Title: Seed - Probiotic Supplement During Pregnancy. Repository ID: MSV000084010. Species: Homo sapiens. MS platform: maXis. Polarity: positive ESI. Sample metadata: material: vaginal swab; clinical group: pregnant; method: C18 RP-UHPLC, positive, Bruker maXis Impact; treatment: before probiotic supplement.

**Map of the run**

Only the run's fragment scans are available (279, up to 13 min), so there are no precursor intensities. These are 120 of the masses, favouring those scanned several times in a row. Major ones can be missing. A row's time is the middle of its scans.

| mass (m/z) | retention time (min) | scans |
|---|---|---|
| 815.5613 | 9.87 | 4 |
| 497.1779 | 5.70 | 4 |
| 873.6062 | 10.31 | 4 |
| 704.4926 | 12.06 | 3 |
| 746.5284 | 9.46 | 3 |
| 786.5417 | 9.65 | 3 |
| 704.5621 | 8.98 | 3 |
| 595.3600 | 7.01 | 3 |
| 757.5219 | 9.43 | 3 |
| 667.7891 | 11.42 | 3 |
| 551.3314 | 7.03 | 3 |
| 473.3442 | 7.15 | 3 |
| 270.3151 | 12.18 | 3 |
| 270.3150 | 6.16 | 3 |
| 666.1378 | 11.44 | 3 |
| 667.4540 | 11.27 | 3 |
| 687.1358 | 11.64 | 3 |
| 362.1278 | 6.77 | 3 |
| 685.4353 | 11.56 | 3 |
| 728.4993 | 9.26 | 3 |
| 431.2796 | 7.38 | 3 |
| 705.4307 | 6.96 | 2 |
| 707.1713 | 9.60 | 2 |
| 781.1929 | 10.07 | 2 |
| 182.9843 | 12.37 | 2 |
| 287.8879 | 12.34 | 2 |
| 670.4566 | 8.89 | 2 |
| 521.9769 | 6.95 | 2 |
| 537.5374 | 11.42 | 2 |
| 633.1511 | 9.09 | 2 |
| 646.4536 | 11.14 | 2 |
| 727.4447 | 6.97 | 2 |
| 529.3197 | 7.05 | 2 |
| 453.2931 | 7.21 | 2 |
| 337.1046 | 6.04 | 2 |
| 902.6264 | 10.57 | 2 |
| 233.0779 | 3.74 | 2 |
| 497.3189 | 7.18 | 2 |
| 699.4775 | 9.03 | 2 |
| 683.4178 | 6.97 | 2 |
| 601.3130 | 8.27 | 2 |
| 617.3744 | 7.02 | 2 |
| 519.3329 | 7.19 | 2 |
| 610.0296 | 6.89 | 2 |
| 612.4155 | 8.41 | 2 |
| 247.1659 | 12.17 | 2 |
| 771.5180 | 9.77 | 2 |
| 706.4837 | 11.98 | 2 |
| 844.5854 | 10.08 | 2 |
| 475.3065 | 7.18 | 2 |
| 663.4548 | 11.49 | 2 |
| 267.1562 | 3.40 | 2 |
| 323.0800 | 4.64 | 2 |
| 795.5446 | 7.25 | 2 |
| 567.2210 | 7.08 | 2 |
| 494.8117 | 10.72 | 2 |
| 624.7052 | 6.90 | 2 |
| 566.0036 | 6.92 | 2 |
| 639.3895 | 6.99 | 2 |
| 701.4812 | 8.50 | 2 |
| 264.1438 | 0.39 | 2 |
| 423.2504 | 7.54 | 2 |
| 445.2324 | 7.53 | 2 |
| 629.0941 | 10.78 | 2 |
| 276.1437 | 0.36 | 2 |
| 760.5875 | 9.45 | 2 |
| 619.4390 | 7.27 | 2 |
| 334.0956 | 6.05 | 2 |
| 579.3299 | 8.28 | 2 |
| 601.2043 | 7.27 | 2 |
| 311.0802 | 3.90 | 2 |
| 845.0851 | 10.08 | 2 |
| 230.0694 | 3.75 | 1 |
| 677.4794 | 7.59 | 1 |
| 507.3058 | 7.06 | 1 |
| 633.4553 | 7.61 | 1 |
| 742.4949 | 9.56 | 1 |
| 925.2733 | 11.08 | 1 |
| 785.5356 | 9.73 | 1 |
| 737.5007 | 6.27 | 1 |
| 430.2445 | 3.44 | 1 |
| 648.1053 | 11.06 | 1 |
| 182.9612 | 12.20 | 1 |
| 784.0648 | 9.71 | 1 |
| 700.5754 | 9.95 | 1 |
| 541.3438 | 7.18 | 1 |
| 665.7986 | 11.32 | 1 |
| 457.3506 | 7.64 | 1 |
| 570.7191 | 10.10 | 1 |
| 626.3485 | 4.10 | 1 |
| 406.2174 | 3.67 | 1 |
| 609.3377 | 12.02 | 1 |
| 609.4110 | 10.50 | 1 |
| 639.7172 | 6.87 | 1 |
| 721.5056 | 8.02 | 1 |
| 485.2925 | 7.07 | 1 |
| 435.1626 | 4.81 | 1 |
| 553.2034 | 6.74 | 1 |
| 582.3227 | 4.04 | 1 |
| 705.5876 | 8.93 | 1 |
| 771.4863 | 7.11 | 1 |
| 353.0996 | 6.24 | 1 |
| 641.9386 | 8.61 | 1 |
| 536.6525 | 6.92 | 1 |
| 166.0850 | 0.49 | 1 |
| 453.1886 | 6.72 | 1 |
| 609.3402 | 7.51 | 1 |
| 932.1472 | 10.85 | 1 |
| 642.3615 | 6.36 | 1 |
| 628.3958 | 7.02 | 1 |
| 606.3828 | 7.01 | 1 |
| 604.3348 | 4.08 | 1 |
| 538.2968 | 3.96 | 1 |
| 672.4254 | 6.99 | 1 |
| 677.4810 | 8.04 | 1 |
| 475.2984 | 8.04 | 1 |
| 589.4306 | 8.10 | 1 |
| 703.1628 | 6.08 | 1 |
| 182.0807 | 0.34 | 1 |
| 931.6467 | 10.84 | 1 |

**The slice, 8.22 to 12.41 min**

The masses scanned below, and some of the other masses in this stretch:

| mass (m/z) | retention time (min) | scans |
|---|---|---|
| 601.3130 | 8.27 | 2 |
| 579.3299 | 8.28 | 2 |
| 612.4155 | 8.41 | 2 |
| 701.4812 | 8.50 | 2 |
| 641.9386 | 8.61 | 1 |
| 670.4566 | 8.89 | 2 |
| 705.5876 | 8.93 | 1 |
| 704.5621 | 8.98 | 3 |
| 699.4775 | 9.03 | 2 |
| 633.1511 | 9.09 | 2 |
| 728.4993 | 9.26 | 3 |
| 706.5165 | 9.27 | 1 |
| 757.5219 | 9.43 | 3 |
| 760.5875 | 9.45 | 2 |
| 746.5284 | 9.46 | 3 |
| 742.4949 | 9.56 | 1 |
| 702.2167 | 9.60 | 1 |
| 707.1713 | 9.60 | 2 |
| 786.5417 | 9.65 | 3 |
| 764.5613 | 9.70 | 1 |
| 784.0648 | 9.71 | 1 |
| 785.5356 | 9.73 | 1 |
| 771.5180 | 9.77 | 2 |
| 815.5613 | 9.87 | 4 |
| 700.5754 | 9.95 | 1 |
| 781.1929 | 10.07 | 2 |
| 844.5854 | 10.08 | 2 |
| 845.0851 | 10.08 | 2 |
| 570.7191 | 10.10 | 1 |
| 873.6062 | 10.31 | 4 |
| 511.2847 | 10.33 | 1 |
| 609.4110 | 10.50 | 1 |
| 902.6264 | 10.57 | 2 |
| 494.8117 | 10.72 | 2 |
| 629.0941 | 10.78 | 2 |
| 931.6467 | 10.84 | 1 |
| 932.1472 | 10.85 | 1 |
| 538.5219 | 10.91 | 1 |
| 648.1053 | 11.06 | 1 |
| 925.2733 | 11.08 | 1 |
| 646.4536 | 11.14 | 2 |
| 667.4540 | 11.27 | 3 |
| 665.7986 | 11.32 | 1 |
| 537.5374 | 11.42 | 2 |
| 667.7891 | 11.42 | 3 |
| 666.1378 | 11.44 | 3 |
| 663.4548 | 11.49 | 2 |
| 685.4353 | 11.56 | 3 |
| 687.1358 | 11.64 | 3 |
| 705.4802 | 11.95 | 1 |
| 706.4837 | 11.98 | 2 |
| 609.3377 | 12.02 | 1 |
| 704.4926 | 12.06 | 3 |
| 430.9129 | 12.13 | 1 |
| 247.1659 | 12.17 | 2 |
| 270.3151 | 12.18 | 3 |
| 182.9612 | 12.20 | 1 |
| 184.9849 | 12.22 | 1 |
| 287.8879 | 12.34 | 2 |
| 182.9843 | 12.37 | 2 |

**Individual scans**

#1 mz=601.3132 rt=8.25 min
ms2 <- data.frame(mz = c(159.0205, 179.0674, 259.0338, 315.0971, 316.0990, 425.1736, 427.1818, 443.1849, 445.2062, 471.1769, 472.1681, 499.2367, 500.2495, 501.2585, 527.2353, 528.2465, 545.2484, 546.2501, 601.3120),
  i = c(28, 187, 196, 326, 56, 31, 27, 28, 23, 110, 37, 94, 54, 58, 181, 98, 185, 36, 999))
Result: C28H51NaO10P+; most likely C28H51O10P as [M+Na]+. No structure assigned. Confidence 0.83.
Peak assignments: 601.3120: C28H51NaO10P+ precursor | 545.2484: C24H43NaO10P+ loss of C4H8 | 527.2353: C24H41NaO9P+ loss of C4H10O | 471.1769: C20H33NaO9P+ | 427.1818: C19H33NaO7P+ | 425.1736: C19H31NaO7P+ | 179.0674: C8H12NaO3+

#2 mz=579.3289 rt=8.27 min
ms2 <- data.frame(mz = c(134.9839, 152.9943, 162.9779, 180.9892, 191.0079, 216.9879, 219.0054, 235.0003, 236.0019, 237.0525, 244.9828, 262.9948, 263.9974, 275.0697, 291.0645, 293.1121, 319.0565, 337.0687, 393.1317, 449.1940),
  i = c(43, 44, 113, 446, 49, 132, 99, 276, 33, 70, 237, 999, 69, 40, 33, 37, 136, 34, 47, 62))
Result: Elutes with scan 1, and together they fit one molecule, C28H51O10P, as [M+Na]+ there and [M+H]+ here. So this ion is probably C28H52O10P+.
Peak assignments: 449.1940: C20H34O9P+ | 393.1317: C16H26O9P+ | 244.9828: C8H6O7P+ | 216.9879: C7H6O6P+ | 180.9892: C4H6O6P+ | 162.9779: C4H4O5P+ | 152.9943: C3H6O5P+ | 134.9839: C3H4O4P+

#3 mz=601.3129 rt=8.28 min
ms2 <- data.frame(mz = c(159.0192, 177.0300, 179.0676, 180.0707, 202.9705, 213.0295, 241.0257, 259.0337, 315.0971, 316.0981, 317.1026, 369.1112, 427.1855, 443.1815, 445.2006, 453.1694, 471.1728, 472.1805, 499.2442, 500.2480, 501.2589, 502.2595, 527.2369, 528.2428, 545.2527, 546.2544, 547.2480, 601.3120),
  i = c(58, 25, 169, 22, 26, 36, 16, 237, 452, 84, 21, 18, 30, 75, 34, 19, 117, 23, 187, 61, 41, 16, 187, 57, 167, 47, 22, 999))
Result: C28H51NaO10P+; most likely C28H51O10P as [M+Na]+. No structure assigned. Confidence 0.85.
Peak assignments: 601.3120: C28H51NaO10P+ precursor | 545.2527: C24H43NaO10P+ loss of C4H8 | 527.2369: C24H41NaO9P+ loss of C4H10O | 471.1728: C20H33NaO9P+ | 443.1815: C19H33NaO8P+ | 427.1855: C19H33NaO7P+ | 202.9705: C4H5NaO6P+ | 179.0676: C8H12NaO3+

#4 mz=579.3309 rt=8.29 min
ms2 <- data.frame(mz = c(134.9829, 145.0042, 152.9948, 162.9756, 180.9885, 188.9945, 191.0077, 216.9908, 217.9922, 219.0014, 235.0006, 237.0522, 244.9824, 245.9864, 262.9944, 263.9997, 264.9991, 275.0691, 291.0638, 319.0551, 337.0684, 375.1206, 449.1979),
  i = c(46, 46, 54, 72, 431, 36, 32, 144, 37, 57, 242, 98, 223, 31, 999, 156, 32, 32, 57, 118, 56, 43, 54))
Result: Elutes with scan 1, and the two masses fit one molecule, C28H51O10P, as [M+Na]+ there and [M+H]+ here. That would make the ion C28H52O10P+.
Ranked candidates for C28H51O10P [M+H]+: CCCCOC(=O)CC(C(=O)OCCCC)P(=O)(OCCCC)C(CC(=O)OCCCC)C(=O)OCCCC (in silico), p=13% | none of these, p=87%
Peak assignments: 449.1979: C20H34O9P+ | 337.0684: C12H18O9P+ | 262.9944: C8H8O8P+ | 244.9824: C8H6O7P+ | 216.9908: C7H6O6P+ | 180.9885: C4H6O6P+ | 152.9948: C3H6O5P+ | 145.0042: C5H6O3P+ | 134.9829: C3H4O4P+

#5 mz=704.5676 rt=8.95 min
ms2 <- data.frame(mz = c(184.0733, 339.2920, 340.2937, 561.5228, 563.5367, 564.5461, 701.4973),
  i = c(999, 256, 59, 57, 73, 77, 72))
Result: Best ion formula, uncertain: C39H79NO7P+. Confidence 0.87.
Peak assignments: 563.5367: C37H71O3+ | 339.2920: C21H39O3+ | 184.0733: C5H15NO4P+

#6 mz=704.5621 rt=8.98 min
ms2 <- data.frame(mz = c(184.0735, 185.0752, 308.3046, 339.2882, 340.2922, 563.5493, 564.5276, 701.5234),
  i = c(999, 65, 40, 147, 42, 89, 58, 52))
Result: Best ion formula, uncertain: C39H79NO7P+. Confidence 0.87. Likely class: Glycerophospholipids.
Peak assignments: 339.2882: C21H39O3+ | 184.0735: C5H15NO4P+

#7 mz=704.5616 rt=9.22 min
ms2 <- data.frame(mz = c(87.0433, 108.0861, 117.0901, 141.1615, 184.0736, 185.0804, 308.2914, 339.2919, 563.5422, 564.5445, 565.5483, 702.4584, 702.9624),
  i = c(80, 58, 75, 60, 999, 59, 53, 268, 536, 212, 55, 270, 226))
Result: Best ion formula, uncertain: C39H79NO7P+. Confidence 0.87.
Peak assignments: 563.5422: C37H71O3+ | 339.2919: C21H39O3+ | 185.0804: C9H13O4+ | 184.0736: C5H15NO4P+ | 117.0901: C6H13O2+ | 87.0433: C4H7O2+

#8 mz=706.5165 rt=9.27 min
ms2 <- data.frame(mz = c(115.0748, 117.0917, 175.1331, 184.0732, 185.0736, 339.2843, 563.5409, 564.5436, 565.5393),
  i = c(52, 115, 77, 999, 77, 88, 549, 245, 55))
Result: Tentative formulas, best first: C41H73NO6P+ 0.25.

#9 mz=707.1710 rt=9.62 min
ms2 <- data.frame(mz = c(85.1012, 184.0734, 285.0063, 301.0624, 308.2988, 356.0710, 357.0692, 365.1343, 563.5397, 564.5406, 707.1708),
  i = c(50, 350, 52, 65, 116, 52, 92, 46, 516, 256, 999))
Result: Reads as siloxane background ion. A better scan would help confirm this. Confidence 0.93.

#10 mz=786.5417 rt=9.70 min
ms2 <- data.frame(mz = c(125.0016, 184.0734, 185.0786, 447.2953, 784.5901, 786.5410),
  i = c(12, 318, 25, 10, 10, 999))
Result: Best ion formula, uncertain: C44H78NNaO7P+. This ion alone may not settle the call. Confidence 0.56.

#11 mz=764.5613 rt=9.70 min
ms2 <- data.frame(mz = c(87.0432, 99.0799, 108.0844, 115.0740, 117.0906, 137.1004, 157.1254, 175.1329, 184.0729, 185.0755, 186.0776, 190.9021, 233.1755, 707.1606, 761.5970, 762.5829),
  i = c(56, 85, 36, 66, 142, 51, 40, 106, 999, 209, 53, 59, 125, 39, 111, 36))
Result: Level 3: PC O-36:6 | C44H78NO7P | [M+H]+.
Peak assignments: 233.1755: C12H25O4+ | 184.0729: C5H15NO4P+ | 175.1329: C9H19O3+ | 117.0906: C6H13O2+ | 115.0740: C6H11O2+ | 99.0799: C6H11O+ | 87.0432: C4H7O2+

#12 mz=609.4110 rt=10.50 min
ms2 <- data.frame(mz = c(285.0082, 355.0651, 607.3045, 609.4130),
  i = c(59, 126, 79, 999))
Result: Reads as siloxane background ion. A better scan would help confirm this. Confidence 0.93.

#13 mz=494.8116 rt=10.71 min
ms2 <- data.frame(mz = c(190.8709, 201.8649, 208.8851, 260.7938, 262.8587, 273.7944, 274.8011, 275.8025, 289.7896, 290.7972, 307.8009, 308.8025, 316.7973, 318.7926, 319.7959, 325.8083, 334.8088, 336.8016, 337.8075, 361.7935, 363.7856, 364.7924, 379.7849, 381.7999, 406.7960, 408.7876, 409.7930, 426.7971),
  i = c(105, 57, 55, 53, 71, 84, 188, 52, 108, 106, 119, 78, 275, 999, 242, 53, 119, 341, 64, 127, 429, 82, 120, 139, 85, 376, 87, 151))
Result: Reads as inorganic or metal-containing ion. Confidence 0.80.

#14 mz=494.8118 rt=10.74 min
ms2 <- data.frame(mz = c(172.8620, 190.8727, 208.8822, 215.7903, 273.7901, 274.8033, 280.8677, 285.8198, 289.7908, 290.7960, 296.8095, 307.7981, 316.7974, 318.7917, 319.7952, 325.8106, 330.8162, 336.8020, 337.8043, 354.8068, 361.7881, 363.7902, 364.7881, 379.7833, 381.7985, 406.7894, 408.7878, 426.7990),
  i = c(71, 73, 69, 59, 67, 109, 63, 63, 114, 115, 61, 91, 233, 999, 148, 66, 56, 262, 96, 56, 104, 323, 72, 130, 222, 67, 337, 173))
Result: Reads as inorganic or metal-containing ion. Confidence 0.80.

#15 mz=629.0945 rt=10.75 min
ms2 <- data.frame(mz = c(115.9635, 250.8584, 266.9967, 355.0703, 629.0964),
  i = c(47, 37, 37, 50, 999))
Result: Reads as siloxane background ion. A better scan would help confirm this. Confidence 0.93.

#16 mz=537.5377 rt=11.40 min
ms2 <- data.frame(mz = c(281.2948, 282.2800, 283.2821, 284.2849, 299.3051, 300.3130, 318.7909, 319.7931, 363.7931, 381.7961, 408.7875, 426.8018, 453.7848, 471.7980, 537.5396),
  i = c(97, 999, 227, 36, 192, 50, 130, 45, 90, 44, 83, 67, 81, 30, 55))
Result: Tentatively N-[2-(hexadecanoylamino)ethyl]hexadecanamide, CCCCCCCCCCCCCCCC(=O)NCCNC(=O)CCCCCCCCCCCCCCC or a related isomer (C34H68N2O2, [M+H]+). Confidence 0.65. Likely class: Fatty Acyls.
Peak assignments: 537.5396: C34H69N2O2+ precursor | 299.3051: C18H39N2O+ | 282.2800: C18H36NO+ | 281.2948: C18H37N2+

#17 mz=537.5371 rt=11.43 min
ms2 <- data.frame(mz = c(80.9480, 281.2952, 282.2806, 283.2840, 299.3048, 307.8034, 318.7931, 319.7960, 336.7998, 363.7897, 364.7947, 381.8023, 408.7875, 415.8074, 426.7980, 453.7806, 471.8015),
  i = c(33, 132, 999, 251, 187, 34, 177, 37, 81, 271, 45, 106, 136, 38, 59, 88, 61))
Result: Tentatively N-[2-(hexadecanoylamino)ethyl]hexadecanamide, CCCCCCCCCCCCCCCC(=O)NCCNC(=O)CCCCCCCCCCCCCCC or a related isomer (C34H68N2O2, [M+H]+). Confidence 0.65. Likely class: Fatty Acyls.
Peak assignments: 299.3048: C18H39N2O+ | 282.2806: C18H36NO+ | 281.2952: C18H37N2+

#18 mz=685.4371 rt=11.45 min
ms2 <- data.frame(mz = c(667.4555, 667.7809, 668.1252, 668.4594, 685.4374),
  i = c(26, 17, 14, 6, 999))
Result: Best ion formula, uncertain: C42H63NaO4P+. This ion alone may not settle the call.

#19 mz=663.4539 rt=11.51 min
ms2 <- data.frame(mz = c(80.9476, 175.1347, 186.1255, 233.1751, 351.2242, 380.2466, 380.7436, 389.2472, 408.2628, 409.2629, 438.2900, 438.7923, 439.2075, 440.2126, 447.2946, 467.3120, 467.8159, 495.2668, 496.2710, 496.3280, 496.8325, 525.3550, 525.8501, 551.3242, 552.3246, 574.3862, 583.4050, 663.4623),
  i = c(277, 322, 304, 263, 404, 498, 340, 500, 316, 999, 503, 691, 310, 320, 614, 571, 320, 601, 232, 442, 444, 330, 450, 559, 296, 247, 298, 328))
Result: Best ion formula, uncertain: C42H64O4P+. A better scan would help confirm this.

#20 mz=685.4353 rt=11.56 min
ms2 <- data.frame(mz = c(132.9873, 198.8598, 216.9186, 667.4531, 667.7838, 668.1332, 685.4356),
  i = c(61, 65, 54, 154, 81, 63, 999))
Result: Best ion formula, uncertain: C42H63NaO4P+. This ion alone may not settle the call.

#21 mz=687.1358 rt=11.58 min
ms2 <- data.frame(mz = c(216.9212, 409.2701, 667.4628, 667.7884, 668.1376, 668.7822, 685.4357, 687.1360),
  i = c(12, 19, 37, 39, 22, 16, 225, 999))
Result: Reads as inorganic or metal-containing ion. A better scan would help confirm this. Confidence 0.66.

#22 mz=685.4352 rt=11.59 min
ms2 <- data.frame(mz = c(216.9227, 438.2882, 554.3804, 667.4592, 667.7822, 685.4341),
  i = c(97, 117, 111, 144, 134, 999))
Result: Best ion formula, uncertain: C42H63NaO4P+. This ion alone may not settle the call.

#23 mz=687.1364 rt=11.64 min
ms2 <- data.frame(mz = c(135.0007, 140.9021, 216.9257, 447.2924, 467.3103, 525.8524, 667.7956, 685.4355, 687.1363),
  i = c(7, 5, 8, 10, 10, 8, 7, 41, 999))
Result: Reads as inorganic or metal-containing ion. A better scan would help confirm this. Confidence 0.74.

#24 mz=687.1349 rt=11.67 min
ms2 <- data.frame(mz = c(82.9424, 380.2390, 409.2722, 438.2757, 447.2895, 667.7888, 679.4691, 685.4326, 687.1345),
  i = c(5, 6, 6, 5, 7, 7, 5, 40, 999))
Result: Reads as inorganic or metal-containing ion. A better scan would help confirm this. Confidence 0.72.

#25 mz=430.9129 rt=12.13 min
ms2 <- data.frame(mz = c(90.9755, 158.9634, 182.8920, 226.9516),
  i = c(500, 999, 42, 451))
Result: Reads as salt cluster ion. Confidence 0.80.

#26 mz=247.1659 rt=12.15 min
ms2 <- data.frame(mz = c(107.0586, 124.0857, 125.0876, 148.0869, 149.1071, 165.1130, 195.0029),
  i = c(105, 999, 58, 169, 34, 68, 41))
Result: Best ion formula, uncertain: C12H19N6+. Confidence 0.74.
Peak assignments: 165.1130: C8H13N4+ loss of C4H6N2 | 148.0869: C8H10N3+ loss of C4H9N3 | 124.0857: C6H10N3+

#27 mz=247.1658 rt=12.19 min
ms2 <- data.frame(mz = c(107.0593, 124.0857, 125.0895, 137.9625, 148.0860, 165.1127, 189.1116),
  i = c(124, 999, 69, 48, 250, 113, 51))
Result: Best ion formula, uncertain: C12H19N6+. Confidence 0.74.
Peak assignments: 189.1116: C10H13N4+ loss of C2H6N2 | 165.1127: C8H13N4+ loss of C4H6N2 | 148.0860: C8H10N3+ loss of C4H9N3 | 124.0857: C6H10N3+ | 107.0593: C6H7N2+

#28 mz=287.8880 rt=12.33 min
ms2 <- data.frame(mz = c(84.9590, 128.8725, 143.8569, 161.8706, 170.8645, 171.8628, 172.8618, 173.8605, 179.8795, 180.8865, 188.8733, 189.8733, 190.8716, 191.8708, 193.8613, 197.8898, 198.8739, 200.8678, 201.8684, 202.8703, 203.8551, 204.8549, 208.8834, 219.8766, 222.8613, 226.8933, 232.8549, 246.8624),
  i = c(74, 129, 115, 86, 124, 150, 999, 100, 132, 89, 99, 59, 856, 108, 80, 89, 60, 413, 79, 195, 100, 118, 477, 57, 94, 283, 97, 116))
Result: Reads as inorganic or metal-containing ion. Confidence 0.80.

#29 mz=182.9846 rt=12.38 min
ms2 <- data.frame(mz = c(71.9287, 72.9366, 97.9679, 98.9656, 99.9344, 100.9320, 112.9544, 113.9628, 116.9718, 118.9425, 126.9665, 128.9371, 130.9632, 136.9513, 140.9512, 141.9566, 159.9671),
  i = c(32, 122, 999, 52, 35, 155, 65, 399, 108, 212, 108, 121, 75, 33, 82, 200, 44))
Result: Reads as inorganic or metal-containing ion. Confidence 0.80.

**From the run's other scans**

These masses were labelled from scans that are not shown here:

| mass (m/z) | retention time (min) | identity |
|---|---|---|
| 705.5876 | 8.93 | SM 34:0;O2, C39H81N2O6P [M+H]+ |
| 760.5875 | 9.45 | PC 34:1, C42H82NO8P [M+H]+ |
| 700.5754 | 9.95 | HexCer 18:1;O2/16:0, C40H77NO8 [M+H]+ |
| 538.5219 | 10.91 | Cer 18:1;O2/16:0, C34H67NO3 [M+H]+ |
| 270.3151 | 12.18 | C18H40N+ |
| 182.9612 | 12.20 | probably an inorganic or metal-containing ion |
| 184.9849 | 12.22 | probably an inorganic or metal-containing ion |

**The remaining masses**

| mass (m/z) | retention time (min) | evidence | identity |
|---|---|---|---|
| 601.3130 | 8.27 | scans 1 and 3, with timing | probably [M+Na]+ of the molecule that gives 579.3299 (C28H51O10P) |
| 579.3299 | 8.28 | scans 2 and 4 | probably C28H51O10P [M+H]+ |
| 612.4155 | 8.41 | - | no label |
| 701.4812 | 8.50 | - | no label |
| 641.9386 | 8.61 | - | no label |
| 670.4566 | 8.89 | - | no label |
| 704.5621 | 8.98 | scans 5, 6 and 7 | tentatively C39H79NO7P+ |
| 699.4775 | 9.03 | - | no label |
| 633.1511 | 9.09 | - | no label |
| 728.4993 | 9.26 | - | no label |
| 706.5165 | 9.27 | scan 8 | no label |
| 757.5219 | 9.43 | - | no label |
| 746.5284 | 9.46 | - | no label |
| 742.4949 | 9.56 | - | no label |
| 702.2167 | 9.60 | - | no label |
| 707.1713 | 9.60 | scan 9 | probably a siloxane background ion |
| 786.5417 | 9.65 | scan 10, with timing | probably [M+Na]+ of the molecule that gives 764.5613 (PC O-36:6) |
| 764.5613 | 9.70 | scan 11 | PC O-36:6, C44H78NO7P [M+H]+ |
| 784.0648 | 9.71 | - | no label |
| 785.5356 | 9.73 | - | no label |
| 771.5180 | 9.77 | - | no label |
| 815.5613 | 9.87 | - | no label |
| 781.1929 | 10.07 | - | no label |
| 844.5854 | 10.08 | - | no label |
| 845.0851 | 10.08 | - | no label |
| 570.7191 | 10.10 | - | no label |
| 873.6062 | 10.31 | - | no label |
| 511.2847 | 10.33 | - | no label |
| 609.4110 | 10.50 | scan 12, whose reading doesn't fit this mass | no label |
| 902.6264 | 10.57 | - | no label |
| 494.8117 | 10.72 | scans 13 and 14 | probably an inorganic or metal-containing ion |
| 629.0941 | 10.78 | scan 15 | probably a siloxane background ion |
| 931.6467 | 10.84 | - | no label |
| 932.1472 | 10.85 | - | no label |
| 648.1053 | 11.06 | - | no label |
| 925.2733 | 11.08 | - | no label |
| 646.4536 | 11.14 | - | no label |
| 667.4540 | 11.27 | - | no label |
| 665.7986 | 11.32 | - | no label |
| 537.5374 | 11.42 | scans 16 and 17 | tentatively N-[2-(hexadecanoylamino)ethyl]hexadecanamide or an isomer, C34H68N2O2 [M+H]+, usually a lab contaminant |
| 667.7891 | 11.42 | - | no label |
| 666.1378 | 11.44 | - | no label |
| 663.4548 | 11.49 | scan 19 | tentatively C42H64O4P+ |
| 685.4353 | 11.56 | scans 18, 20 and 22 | tentatively C42H63NaO4P+ |
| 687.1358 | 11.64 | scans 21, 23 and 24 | probably an inorganic or metal-containing ion |
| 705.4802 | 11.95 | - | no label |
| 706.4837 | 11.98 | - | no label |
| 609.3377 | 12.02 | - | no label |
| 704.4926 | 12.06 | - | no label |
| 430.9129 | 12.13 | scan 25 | probably a salt cluster ion |
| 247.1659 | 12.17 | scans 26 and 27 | tentatively C12H19N6+ |
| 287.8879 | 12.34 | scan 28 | probably an inorganic or metal-containing ion |
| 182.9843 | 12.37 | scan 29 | probably an inorganic or metal-containing ion |

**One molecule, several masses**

- At 8.28 min, 2 masses probably come from one molecule, C28H51O10P: 579.3299 [M+H]+ and 601.3130 [M+Na]+.
- At 9.70 min, 2 masses probably come from one molecule, PC O-36:6 (C44H78NO7P): 764.5613 [M+H]+ and 786.5417 [M+Na]+.